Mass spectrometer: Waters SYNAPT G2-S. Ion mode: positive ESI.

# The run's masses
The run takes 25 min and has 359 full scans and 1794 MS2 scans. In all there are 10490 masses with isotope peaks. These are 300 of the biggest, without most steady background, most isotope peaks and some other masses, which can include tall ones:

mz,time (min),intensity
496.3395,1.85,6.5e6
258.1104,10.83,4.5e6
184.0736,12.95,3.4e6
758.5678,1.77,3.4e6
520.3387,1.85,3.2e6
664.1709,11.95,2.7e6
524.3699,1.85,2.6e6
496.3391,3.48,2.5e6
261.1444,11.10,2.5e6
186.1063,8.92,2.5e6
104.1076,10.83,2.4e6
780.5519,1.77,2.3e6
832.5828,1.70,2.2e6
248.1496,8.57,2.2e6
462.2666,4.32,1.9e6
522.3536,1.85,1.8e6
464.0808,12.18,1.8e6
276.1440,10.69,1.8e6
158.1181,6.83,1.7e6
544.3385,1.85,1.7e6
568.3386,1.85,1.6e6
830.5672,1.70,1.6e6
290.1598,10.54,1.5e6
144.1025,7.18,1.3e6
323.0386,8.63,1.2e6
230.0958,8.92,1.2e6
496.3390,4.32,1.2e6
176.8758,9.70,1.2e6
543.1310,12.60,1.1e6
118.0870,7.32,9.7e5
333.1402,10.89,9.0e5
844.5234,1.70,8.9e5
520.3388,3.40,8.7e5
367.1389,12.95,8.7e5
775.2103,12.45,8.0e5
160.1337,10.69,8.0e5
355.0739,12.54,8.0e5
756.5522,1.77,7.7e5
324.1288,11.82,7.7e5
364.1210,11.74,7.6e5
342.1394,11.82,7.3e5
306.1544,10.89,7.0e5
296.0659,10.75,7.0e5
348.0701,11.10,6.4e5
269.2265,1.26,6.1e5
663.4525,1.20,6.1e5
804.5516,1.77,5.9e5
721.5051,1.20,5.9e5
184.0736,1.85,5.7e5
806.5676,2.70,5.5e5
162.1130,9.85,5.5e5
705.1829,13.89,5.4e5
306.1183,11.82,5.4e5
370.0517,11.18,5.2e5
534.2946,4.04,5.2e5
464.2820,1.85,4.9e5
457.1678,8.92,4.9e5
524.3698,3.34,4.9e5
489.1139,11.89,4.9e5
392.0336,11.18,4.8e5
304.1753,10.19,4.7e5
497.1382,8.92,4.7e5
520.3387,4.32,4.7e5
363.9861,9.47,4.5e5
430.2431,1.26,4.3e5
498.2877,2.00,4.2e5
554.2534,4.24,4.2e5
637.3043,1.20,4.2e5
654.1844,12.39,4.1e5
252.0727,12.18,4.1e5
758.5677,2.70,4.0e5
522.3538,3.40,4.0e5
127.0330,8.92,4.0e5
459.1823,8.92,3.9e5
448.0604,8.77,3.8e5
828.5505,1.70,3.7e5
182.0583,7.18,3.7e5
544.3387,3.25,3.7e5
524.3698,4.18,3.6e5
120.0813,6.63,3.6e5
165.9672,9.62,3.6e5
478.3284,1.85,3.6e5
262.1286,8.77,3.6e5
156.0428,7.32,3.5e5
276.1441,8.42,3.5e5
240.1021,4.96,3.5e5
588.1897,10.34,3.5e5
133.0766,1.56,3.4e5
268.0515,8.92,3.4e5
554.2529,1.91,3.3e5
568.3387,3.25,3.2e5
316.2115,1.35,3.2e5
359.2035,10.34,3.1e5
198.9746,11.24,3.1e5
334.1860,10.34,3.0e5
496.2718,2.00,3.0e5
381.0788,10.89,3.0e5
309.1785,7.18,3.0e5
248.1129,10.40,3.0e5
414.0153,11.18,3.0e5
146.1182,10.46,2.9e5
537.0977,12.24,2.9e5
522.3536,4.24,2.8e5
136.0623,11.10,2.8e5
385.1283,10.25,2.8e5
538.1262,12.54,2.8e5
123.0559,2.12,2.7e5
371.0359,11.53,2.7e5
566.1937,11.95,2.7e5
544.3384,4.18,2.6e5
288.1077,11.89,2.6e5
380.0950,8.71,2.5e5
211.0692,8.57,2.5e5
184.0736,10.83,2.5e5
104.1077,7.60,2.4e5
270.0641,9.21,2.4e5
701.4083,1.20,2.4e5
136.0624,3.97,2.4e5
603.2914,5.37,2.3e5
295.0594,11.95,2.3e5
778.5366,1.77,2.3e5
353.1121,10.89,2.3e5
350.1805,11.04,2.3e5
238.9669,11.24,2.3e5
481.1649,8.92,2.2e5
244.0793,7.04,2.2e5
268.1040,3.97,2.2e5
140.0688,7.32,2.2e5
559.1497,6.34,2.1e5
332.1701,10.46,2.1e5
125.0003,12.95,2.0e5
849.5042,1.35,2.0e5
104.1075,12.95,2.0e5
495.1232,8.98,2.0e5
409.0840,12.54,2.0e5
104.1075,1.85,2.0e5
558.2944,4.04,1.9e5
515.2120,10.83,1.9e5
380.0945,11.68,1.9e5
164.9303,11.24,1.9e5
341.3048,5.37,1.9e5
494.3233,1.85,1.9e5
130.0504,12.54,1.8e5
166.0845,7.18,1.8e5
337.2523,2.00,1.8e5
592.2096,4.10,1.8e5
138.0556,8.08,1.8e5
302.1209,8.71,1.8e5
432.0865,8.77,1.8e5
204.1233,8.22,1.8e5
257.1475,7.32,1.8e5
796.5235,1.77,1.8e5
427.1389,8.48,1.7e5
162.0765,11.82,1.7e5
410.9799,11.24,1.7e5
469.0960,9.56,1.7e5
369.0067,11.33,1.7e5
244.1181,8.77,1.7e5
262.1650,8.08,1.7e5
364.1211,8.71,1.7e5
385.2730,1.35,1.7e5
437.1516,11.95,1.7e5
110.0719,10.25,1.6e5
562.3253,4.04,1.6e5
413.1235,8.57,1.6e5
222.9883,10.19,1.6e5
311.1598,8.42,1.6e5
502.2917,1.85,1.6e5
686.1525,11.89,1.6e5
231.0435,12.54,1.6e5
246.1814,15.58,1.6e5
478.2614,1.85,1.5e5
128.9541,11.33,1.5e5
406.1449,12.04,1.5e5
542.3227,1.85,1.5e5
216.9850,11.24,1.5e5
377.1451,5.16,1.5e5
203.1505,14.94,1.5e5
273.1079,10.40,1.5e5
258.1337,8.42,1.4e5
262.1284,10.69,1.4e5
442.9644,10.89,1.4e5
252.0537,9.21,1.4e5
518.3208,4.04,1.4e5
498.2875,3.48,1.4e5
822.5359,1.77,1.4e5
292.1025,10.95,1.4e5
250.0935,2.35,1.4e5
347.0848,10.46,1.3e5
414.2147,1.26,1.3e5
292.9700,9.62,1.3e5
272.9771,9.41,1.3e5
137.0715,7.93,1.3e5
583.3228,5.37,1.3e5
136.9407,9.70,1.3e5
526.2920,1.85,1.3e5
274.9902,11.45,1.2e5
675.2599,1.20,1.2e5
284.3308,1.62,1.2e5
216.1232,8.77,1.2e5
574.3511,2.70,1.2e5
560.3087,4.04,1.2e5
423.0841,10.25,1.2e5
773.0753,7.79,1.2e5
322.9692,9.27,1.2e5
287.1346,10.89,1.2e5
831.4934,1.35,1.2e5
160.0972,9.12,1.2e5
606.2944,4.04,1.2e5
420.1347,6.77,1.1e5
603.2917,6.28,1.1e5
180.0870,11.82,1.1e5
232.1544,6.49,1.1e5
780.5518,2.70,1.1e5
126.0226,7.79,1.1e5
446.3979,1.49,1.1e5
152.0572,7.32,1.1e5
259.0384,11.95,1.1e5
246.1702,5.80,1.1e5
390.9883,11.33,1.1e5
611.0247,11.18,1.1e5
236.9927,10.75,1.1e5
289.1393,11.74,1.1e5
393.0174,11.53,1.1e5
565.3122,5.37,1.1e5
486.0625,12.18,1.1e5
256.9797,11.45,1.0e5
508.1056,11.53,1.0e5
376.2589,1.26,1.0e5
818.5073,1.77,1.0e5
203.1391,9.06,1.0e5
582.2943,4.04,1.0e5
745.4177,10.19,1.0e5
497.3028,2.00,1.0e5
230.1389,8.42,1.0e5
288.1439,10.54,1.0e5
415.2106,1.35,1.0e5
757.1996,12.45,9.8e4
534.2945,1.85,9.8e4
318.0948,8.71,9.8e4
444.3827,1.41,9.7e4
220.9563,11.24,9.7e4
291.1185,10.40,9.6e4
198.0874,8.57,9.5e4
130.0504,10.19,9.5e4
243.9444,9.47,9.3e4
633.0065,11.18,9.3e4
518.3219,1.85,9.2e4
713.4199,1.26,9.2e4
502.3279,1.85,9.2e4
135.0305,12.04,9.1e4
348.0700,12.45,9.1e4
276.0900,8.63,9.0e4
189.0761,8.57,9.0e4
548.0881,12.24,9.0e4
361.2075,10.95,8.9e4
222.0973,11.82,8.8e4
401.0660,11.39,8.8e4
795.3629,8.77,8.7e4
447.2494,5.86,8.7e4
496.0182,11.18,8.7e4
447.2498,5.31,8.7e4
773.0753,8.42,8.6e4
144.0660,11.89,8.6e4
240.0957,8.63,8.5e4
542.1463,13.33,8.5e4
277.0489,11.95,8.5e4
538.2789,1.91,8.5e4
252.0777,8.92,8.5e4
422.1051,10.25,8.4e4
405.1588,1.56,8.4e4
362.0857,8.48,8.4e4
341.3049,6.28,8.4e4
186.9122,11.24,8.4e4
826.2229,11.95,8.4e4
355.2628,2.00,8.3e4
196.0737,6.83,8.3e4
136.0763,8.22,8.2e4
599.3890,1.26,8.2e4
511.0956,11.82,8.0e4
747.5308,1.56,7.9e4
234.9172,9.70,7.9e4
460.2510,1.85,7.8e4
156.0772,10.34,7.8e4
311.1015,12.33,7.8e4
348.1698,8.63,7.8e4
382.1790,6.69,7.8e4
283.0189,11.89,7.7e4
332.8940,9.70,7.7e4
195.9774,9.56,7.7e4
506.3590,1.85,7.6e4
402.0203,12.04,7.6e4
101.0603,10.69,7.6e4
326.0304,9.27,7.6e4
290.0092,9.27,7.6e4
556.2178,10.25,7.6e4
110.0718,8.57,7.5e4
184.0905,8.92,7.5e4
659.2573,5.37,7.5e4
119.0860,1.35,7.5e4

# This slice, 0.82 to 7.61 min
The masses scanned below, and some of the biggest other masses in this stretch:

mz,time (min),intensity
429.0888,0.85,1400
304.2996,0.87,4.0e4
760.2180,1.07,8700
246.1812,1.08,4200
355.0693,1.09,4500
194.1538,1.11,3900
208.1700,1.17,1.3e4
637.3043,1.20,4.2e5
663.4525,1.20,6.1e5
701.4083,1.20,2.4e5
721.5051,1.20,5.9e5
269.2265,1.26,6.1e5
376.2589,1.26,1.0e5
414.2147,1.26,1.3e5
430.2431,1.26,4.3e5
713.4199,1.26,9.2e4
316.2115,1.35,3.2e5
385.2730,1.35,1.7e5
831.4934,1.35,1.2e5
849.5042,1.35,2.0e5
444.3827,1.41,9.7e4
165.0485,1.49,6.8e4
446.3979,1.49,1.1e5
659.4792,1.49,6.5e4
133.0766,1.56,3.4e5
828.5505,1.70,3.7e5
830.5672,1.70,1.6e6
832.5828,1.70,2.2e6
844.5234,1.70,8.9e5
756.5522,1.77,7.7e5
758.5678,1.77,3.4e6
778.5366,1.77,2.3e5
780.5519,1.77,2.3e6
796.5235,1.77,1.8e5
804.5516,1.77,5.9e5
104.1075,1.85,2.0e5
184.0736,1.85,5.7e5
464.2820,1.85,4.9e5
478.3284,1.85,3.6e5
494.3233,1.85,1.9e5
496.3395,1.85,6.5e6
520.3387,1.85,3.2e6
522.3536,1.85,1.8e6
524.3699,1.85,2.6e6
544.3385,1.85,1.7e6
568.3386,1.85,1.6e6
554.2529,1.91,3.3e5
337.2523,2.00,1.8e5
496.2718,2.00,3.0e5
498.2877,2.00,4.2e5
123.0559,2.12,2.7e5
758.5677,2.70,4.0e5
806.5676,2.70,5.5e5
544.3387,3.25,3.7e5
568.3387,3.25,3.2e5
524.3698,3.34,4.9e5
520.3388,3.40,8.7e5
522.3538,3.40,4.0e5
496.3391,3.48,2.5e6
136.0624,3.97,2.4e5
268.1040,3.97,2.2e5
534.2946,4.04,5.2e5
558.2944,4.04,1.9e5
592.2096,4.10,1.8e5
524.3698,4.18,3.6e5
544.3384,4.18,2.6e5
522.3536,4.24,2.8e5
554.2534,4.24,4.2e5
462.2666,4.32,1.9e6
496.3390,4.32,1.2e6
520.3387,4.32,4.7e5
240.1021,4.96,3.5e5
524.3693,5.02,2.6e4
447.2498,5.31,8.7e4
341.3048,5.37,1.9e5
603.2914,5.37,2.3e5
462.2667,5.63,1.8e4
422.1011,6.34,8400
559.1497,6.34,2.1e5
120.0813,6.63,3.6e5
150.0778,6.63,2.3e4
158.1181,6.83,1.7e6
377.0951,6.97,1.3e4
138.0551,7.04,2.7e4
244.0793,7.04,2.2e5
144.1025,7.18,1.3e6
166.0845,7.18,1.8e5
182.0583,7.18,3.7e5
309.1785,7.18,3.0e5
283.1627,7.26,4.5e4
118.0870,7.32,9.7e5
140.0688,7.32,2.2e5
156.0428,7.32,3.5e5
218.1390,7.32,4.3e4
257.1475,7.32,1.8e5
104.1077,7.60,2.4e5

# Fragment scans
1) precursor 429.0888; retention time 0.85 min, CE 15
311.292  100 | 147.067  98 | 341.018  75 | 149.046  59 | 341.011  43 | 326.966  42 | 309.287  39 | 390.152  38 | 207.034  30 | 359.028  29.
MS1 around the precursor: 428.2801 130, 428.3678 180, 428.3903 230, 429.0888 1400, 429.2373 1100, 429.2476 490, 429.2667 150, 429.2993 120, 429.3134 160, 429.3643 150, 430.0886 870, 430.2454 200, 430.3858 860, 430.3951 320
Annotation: Small ions: 147.067 C7H7N4+. Formula: undetermined. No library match. The spectrum may be mixed.

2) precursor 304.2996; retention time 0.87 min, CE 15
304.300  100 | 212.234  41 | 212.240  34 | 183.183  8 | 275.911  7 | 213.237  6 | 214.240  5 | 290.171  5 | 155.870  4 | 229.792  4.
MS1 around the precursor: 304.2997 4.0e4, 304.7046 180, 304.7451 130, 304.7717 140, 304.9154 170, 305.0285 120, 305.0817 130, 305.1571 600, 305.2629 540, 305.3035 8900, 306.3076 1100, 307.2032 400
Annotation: Tentative composition C21H38N+.

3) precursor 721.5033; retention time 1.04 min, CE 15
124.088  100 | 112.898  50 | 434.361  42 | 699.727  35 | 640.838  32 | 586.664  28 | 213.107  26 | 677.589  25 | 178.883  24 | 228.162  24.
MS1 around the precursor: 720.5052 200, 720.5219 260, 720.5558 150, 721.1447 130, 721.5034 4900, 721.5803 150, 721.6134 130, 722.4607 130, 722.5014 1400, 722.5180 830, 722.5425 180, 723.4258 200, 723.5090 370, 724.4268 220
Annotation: Formula: undetermined. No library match.

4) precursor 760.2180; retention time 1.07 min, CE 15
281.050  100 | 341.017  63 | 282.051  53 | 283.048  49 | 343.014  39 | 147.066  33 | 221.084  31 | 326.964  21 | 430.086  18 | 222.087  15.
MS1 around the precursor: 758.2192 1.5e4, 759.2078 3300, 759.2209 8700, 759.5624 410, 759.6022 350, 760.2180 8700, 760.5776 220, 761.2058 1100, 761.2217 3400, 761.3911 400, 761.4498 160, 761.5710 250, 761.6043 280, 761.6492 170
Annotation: Likely siloxane background ion. Estimated probability 0.95.

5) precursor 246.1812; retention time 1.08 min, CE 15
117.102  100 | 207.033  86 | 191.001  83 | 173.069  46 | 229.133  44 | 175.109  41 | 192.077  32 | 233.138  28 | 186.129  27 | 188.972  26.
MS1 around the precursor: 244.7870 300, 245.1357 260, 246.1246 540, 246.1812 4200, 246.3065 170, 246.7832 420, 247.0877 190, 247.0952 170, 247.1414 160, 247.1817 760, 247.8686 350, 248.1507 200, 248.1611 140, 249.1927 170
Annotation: Formula: undetermined. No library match.

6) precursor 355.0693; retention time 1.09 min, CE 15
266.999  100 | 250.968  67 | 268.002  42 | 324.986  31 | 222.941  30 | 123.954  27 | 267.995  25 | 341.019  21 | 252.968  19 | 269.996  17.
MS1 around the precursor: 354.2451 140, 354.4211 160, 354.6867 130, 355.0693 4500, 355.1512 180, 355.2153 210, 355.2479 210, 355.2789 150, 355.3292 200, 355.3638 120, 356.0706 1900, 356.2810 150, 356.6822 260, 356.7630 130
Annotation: Formula: undetermined. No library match.

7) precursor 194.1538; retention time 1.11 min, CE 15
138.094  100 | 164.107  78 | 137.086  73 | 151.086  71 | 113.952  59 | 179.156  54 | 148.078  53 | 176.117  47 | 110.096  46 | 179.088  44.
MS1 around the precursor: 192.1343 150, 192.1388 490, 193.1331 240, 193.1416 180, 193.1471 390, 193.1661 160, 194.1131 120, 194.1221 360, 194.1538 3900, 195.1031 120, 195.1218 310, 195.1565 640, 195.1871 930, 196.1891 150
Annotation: Tentative composition C12H20NO+. Some main peaks are unassigned, so the spectrum may be mixed.

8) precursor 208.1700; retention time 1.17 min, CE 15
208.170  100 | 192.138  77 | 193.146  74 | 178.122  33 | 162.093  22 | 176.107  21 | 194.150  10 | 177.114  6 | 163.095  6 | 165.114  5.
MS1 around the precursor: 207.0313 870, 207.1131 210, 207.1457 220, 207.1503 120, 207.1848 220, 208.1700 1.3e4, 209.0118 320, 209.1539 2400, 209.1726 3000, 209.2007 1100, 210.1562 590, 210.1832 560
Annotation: Tentative composition C13H22NO+. This scan alone may not settle the call.

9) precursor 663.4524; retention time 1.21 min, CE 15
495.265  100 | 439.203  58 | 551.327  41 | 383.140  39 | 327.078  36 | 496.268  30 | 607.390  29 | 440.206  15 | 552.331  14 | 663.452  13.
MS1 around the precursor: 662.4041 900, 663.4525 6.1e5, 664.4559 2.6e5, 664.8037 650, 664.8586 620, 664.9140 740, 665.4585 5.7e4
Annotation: Level 2: Tris(2,4-di-tert-butylphenyl)phosphate | C42H63O4P | [M+H]+ | CC(C)(C)c1ccc(OP(=O)(Oc2ccc(C(C)(C)C)cc2C(C)(C)C)Oc2ccc(C(C)(C)C)cc2C(C)(C)C)c(C(C)(C)C)c1.
Assigned peaks: 663.452 precursor; 495.265 C30H40O4P+ (C12H24 lost); 439.203 C26H32O4P+; 383.140 C22H24O4P+; 327.078 C18H16O4P+

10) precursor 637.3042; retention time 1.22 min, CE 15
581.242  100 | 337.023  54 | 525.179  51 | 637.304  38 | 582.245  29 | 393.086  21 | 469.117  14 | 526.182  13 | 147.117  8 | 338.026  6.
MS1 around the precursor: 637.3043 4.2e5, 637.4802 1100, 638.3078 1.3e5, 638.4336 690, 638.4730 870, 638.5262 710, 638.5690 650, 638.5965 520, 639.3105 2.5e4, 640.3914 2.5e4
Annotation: Tentative composition C33H51O8P2+. Estimated probability 0.58.
Candidates for C33H50O8P2 [M+H]+, with the chance of each: CC(C)(C)c1ccc(OP2(=O)OCC3(CO2)COP(=O)(Oc2ccc(C(C)(C)C)cc2C(C)(C)C)OC3)c(C(C)(C)C)c1, p=45%; other, p=55%
Assigned peaks: 637.304 precursor; 581.242 C29H43O8P2+ (C4H8 lost); 525.179 C25H35O8P2+ (C8H16 lost); 469.117 C21H27O8P2+ (C12H24 lost); 393.086 C15H23O8P2+; 337.023 C11H15O8P2+; 147.117 C11H15+

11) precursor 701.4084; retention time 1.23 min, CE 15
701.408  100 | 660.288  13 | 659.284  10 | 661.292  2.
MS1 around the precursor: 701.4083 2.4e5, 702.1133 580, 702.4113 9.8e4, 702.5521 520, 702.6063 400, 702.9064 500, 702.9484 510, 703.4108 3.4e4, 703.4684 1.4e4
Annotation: Appears at about the same time as scan 9, and the two masses fit one molecule, C42H63O4P, as [M+H]+ there and [M+K]+ here. That would make the ion C42H63KO4P+.

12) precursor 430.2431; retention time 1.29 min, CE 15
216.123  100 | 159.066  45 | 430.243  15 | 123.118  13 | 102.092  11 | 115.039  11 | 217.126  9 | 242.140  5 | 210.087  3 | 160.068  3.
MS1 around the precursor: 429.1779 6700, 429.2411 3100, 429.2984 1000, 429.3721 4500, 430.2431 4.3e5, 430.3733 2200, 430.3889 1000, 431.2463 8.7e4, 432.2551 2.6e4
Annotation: Tentatively COC(=O)CCC(=O)OCCN1C(C)(C)CC(OC(=O)CCC(=O)OC)CC1(C)C (C21H35NO8, [M+H]+). Estimated probability 0.52. Likely class: Carboxylic acids and derivatives.
Candidates for C21H35NO8 [M+H]+, with the chance of each: COC(=O)CCC(=O)OCCN1C(C)(C)CC(OC(=O)CCC(=O)OC)CC1(C)C, p=52%; other, p=48%
Assigned peaks: 430.243 precursor; 242.140 C12H20NO4+ (C9H16O4 lost); 216.123 C10H18NO4+; 159.066 C7H11O4+; 123.118 C9H15+; 115.039 C5H7O3+; 102.092 C5H12NO+

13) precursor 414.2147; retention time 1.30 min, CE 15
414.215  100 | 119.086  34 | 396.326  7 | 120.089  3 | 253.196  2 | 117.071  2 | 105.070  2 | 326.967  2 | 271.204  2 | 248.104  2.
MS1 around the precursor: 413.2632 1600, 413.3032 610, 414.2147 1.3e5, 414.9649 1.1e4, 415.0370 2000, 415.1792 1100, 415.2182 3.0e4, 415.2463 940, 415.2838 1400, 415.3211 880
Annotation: Tentative composition C21H33KN3O3+. Another ion of the same compound would help confirm this. Estimated probability 0.74.
Assigned peaks: 414.215 precursor; 271.204 C14H27N2O3+ (C7H6KN lost); 253.196 C19H25+ (C2H8KN3O3 lost); 248.104 C12H14N3O3+ (C9H19K lost); 119.086 C9H11+; 117.071 C9H9+; 105.070 C8H9+

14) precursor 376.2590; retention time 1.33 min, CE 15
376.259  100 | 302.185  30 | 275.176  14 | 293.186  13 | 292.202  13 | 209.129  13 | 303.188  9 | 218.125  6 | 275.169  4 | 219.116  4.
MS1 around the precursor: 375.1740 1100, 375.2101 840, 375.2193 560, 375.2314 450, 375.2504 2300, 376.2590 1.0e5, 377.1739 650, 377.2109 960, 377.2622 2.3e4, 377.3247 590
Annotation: Tentative composition C21H34N3O3+. This scan alone may not settle the call. Estimated probability 0.72.
Assigned peaks: 376.259 precursor; 293.186 C16H25N2O3+ (C5H9N lost); 292.202 C16H26N3O2+ (C5H8O lost); 275.176 C16H23N2O2+ (C5H11NO lost); 209.129 C11H17N2O2+ (C10H17NO lost)

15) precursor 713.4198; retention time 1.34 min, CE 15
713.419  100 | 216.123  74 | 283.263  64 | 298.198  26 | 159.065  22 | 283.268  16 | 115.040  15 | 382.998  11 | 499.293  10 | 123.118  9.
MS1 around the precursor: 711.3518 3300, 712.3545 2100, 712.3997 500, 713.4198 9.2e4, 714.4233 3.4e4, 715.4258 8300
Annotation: Formula: undetermined. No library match.

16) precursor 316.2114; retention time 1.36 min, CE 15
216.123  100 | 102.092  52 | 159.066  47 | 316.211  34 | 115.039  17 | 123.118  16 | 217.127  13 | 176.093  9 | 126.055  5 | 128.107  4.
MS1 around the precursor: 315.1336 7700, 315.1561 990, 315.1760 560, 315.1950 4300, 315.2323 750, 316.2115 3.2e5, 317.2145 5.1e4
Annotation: Likely formula C16H29NO5 ([M+H]+, ion C16H30NO5+). Estimated probability 0.78.
Candidates for C16H29NO5 [M+H]+, with the chance of each: COC(=O)CCC(=O)OCCN1C(C)(C)CC(O)CC1(C)C, p=57%; other, p=43%
Assigned peaks: 316.211 precursor; 216.123 C10H18NO4+ (C6H12O lost); 176.093 C7H14NO4+ (C9H16O lost); 159.066 C7H11O4+ (C9H19NO lost); 126.055 C6H8NO2+ (C10H22O3 lost); 123.118 C9H15+ (C7H15NO5 lost); 115.039 C5H7O3+; 102.092 C5H12NO+

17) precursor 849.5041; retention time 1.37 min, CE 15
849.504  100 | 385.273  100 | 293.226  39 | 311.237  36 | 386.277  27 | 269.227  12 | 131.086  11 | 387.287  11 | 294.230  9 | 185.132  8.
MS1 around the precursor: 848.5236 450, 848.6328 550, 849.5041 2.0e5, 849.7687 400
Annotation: Small ions: 131.086 C10H11+. Formula: undetermined. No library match.

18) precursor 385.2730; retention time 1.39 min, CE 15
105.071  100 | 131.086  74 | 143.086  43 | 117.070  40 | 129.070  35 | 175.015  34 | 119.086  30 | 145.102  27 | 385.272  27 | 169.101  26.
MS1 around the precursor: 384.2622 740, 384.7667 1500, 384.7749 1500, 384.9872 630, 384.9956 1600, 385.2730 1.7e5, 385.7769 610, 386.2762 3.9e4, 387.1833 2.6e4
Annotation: Formula candidates: C25H37O3+ 0.85. If C25H37O3+: fragment formulas: 169.101 C13H13+, 145.102 C11H13+, 143.086 C11H11+, 131.086 C10H11+, 129.070 C10H9+, 119.086 C9H11+, 117.070 C9H9+, 105.071 C8H9+. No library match. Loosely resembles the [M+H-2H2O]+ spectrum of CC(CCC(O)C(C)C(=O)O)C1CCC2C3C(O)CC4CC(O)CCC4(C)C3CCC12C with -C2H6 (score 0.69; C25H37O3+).

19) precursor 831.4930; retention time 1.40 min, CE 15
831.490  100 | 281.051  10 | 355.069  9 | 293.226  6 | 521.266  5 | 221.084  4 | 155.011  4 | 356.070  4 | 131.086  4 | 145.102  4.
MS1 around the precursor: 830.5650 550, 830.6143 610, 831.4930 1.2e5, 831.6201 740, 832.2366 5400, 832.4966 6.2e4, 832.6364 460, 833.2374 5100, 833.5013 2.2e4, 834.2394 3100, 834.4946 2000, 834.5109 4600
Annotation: Small ions: 145.102 C11H13+, 131.086 C10H11+. Formula: undetermined. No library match.

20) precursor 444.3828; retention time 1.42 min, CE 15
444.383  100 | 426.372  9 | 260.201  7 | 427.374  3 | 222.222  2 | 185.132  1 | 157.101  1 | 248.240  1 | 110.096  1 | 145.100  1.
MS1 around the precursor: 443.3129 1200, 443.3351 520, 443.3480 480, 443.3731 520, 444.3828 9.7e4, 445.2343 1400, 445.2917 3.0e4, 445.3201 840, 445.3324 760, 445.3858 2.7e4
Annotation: Tentative composition C29H50NO2+. This scan alone may not settle the call.

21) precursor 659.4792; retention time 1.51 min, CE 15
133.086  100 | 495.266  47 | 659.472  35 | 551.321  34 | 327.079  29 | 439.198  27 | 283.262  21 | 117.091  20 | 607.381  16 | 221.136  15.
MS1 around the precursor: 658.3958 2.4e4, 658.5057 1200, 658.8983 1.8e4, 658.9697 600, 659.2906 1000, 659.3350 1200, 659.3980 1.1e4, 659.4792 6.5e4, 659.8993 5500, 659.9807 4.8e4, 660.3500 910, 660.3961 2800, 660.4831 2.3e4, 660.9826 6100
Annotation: Small ions: 133.086 C6H13O3+, 117.091 C6H13O2+. Possible markers: 133.086 (polyethylene glycol unit). Formula: undetermined. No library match. The spectrum may be mixed.

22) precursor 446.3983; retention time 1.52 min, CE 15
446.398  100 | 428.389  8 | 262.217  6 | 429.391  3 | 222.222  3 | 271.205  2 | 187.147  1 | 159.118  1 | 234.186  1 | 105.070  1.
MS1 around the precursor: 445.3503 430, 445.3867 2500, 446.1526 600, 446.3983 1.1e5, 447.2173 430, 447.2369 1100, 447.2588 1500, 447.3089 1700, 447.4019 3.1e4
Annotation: Tentative composition C29H52NO2+. This scan alone may not settle the call. Estimated probability 0.81.
Assigned peaks: 446.398 precursor; 428.389 C29H50NO+ (H2O lost); 262.217 C17H28NO+ (C12H24O lost); 234.186 C15H24NO+; 222.222 C15H28N+; 159.118 C12H15+; 105.070 C8H9+

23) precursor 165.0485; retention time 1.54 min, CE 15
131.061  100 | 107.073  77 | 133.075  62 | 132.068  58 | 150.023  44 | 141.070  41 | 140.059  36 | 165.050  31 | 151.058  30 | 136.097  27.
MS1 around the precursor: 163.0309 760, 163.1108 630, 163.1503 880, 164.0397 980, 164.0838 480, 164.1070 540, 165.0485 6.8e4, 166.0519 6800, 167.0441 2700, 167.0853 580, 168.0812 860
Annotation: Tentative composition C8H9N2S+.

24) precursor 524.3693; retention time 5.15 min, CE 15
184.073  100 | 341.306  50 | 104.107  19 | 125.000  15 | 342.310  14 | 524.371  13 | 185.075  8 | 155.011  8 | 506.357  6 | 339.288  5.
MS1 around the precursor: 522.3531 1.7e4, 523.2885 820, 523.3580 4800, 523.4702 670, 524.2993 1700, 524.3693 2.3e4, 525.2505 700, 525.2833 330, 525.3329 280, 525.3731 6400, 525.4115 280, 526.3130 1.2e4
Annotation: lysophosphatidylcholine; LPC 18:0; C26H54NO7P; [M+H]+. The spectrum gives chain length, not branching or attachment site.
Assigned peaks: 524.371 precursor; 341.306 C21H41O3+ (C5H14NO4P lost); 184.073 C5H15NO4P+; 155.011 C3H8O5P+; 125.000 C2H6O4P+; 104.107 C5H14NO+

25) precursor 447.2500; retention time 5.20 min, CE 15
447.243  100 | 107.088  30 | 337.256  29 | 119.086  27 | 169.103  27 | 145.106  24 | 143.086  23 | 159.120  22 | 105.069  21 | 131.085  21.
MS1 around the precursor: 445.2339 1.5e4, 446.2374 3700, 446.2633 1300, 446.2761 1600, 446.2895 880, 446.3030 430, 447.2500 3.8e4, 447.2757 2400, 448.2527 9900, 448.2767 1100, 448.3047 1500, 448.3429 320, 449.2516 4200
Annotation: Tentative composition C24H40KO5+. Another ion of the same compound would help confirm this.

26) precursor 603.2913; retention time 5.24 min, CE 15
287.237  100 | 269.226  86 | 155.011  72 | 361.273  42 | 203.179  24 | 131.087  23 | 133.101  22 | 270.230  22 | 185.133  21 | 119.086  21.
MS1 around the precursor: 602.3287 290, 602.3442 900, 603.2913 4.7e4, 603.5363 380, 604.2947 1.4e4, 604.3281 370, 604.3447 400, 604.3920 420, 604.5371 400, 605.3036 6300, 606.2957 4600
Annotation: Tentative composition C29H48O11P+. Estimated probability 0.73.
Assigned peaks: 287.237 C20H31O+; 269.226 C20H29+; 185.133 C14H17+; 155.011 C3H8O5P+; 133.101 C10H13+; 131.087 C10H11+; 119.086 C9H11+

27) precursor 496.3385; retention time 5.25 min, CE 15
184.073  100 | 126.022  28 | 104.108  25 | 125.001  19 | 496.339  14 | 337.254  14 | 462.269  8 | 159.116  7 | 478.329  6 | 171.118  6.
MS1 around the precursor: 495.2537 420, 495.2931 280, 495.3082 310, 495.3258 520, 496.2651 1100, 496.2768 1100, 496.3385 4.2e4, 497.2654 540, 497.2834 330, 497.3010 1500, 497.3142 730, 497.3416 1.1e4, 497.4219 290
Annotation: LPC 16:0, C24H50NO7P, [M+H]+; lysophosphatidylcholine by its class-specific fragments.
Assigned peaks: 496.339 precursor; 478.329 C24H49NO6P+ (H2O lost); 184.073 C5H15NO4P+; 171.118 C13H15+; 104.108 C5H14NO+

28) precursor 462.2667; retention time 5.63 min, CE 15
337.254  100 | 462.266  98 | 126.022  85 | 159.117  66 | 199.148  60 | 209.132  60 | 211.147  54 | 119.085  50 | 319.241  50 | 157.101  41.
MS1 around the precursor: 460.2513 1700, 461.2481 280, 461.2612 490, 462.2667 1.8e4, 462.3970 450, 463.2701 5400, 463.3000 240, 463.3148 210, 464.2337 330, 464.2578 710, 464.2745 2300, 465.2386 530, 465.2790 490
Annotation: Level 3: related to the [M+H-2H2O]+ ion of Taurodeoxycholic acid, CC(CCC(=O)NCCS(=O)(=O)O)C1CCC2C3CCC4CC(O)CCC4(C)C3CC(O)C12C, with -H2 (-2.0157 Da). Ion formula C26H40NO4S+. The link is tentative.
Assigned peaks: 462.266 precursor; 337.254 C24H33O+ (C2H7NO3S lost); 159.117 C12H15+; 157.101 C12H13+; 126.022 C2H8NO3S+; 119.085 C9H11+

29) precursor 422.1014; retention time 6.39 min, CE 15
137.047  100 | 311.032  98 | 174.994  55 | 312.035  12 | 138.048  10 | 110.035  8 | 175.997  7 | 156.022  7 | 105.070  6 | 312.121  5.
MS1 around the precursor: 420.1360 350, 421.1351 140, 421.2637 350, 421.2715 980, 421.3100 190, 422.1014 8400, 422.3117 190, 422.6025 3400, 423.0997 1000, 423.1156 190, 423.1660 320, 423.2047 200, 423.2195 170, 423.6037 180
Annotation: Small ions: 110.035 C4H4N3O+, 105.070 C8H9+. Formula: undetermined. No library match.

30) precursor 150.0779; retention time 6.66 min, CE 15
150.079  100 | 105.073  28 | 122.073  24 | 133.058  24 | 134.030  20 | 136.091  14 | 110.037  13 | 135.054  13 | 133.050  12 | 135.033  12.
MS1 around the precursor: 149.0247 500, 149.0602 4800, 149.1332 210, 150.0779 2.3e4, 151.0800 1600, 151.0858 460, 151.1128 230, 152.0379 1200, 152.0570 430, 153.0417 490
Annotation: Tentative composition C6H8N5+. This scan alone may not settle the call. Some main peaks are unassigned, so the spectrum may be mixed.

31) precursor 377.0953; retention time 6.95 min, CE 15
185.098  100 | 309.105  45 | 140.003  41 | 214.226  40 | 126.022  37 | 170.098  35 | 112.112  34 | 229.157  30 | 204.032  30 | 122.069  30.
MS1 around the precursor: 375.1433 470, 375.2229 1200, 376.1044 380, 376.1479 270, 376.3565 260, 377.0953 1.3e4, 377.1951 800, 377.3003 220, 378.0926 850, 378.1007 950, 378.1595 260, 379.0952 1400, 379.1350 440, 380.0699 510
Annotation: Small ions: 170.098 C12H12N+, 112.112 C7H14N+. Formula: undetermined. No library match.

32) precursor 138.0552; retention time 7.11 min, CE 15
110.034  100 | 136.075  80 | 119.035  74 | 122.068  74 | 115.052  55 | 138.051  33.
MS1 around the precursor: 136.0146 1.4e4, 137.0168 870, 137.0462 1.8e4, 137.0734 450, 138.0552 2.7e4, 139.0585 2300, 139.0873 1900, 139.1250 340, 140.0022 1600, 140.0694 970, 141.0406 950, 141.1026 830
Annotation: Tentative composition C7H8NO2+. Some main peaks are unassigned, so the spectrum may be mixed.

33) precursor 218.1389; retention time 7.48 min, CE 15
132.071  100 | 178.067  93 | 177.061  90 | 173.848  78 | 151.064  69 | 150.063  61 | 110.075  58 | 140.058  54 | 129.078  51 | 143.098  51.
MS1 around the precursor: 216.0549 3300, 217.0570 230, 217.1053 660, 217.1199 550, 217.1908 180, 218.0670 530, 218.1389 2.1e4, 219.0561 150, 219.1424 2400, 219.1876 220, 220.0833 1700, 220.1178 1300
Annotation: Tentative composition C10H20NO4+. This scan alone may not settle the call. Some main peaks are unassigned, so the spectrum may be mixed.

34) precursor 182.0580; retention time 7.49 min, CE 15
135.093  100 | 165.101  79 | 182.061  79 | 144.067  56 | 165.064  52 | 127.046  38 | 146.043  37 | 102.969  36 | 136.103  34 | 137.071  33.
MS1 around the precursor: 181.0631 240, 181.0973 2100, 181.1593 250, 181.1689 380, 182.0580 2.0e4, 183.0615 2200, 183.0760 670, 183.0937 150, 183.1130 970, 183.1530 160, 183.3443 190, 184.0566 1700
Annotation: Formula: undetermined. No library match.

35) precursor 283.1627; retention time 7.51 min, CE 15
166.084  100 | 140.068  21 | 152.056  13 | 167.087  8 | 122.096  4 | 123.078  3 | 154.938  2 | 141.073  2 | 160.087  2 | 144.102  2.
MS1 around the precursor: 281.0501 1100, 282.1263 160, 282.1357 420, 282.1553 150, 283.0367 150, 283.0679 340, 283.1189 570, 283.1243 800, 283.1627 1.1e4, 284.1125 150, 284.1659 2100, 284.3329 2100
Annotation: Formula candidates: C12H24N2NaO4+ 0.11. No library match.

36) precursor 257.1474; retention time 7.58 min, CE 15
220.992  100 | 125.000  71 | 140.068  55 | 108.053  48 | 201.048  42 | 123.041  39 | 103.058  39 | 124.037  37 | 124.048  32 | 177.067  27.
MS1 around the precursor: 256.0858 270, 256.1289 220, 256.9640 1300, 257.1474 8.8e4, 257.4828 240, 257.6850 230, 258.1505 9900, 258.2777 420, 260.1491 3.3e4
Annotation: Composition C10H22N2NaO4+; not identified further. This scan alone may not settle the call. Estimated probability 0.93.
Assigned peaks: 140.068 C5H11NNaO2+ (C5H11NO2 lost); 124.037 C4H7NNaO2+ (C6H15NO2 lost)

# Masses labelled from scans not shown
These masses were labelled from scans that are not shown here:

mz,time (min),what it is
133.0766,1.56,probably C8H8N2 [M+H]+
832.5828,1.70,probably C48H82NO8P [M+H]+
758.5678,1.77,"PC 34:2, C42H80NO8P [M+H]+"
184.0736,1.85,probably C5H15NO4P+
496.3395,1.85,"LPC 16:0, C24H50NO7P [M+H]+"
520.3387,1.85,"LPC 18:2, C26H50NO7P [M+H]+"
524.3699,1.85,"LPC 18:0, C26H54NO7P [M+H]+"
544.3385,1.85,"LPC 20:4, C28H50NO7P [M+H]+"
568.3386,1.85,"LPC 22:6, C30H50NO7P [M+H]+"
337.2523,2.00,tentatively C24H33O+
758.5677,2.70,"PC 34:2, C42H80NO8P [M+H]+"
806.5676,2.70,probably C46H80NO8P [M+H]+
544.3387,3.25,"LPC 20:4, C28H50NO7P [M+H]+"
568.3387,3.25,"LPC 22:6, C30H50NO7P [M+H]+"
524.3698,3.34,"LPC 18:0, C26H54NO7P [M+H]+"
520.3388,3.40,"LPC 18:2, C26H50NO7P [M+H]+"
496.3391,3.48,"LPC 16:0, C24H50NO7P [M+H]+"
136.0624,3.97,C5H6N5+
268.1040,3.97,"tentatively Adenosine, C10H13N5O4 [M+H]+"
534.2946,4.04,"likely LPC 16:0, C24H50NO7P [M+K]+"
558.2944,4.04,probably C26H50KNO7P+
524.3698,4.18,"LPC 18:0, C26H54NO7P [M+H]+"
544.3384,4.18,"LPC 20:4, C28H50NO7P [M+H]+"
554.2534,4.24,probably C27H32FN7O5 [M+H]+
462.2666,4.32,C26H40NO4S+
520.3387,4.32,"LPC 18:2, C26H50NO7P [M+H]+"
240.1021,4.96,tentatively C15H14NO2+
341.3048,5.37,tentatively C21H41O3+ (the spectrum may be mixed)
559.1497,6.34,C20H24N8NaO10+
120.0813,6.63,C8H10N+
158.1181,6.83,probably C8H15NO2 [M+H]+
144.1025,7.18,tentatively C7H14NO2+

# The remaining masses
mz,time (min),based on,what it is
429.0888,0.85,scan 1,unlabelled
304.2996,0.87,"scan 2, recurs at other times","tentatively C21H38N+ (perhaps background, or a peak's tail)"
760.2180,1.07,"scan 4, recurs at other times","probably a siloxane background ion (perhaps background, or a peak's tail)"
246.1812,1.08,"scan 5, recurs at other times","unlabelled (perhaps background, or a peak's tail)"
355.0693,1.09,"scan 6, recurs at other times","unlabelled (perhaps background, or a peak's tail)"
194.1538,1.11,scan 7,tentatively C12H20NO+ (the spectrum may be mixed)
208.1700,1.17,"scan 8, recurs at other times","tentatively C13H22NO+ (perhaps background, or a peak's tail)"
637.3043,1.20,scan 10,tentatively C33H51O8P2+
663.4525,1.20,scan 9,"putatively Tris(2,4-di-tert-butylphenyl)phosphate, C42H63O4P [M+H]+, usually a lab contaminant"
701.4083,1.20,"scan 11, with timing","probably [M+K]+ of the molecule that gives 663.4525 (putatively Tris(2,4-di-tert-butylphenyl)phosphate), usually a lab contaminant"
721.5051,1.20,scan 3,unlabelled
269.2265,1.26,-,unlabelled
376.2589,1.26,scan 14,tentatively C21H34N3O3+
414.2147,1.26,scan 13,tentatively C21H33KN3O3+
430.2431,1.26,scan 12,"tentatively COC(=O)CCC(=O)OCCN1C(C)(C)CC(OC(=O)CCC(=O)OC)CC1(C)C, C21H35NO8 [M+H]+, usually a lab contaminant"
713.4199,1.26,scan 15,unlabelled
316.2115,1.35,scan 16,probably C16H29NO5 [M+H]+
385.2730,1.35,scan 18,unlabelled
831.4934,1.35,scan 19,unlabelled
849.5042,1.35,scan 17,unlabelled
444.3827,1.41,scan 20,tentatively C29H50NO2+
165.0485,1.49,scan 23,tentatively C8H9N2S+
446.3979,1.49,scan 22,tentatively C29H52NO2+
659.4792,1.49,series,"likely a PEG-type polymer or detergent, one of a series 44.026 Da apart in neutral mass"
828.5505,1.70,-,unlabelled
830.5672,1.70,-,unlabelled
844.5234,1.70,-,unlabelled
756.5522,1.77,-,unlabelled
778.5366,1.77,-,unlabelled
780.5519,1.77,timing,probably [M+Na]+ of the molecule that gives 758.5678 (PC 34:2)
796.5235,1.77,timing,probably [M+K]+ of the molecule that gives 758.5678 (PC 34:2)
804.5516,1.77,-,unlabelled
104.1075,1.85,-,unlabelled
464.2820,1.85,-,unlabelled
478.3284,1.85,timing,probably [M+H-H2O]+ of the molecule that gives 496.3395 (LPC 16:0)
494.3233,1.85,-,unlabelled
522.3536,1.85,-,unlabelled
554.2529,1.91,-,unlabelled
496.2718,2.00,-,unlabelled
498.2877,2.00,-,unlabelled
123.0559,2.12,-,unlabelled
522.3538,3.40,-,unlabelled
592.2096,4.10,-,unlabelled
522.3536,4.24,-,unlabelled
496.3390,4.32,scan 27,"LPC 16:0, C24H50NO7P [M+H]+"
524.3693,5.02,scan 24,"LPC 18:0, C26H54NO7P [M+H]+"
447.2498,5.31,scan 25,tentatively C24H40KO5+
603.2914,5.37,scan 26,tentatively C29H48O11P+
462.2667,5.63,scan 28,C26H40NO4S+
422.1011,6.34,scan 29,unlabelled
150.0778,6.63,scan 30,tentatively C6H8N5+ (the spectrum may be mixed)
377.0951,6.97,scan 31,unlabelled
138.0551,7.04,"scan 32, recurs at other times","tentatively C7H8NO2+ (the spectrum may be mixed) (perhaps background, or a peak's tail)"
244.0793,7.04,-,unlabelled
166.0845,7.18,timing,probably [M+Na]+ of the molecule that gives 144.1025 (tentatively C7H13NO2)
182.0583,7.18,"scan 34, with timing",probably [M+K]+ of the molecule that gives 144.1025 (tentatively C7H13NO2)
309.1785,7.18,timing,probably [2M+Na]+ of the molecule that gives 144.1025 (tentatively C7H13NO2)
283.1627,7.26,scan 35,unlabelled
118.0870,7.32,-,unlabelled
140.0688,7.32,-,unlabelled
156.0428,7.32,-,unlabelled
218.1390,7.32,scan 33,tentatively C10H20NO4+ (the spectrum may be mixed)
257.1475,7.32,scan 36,probably C10H22N2NaO4+
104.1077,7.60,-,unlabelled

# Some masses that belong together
- At 1.20 min, 2 masses probably come from one molecule, putatively Tris(2,4-di-tert-butylphenyl)phosphate (C42H63O4P), usually a lab contaminant: 663.4525 [M+H]+ and 701.4083 [M+K]+.
- At 1.77 min, 3 masses probably come from one molecule, PC 34:2 (C42H80NO8P): 758.5678 [M+H]+, 780.5519 [M+Na]+ and 796.5235 [M+K]+.
- At 1.85 min, 2 masses probably come from one molecule, LPC 16:0 (C24H50NO7P): 496.3395 [M+H]+ and 478.3284 [M+H-H2O]+.
- At 7.18 min, 4 masses probably come from one molecule, C7H13NO2: 144.1025 [M+H]+, 166.0845 [M+Na]+, 182.0583 [M+K]+ and 309.1785 [2M+Na]+.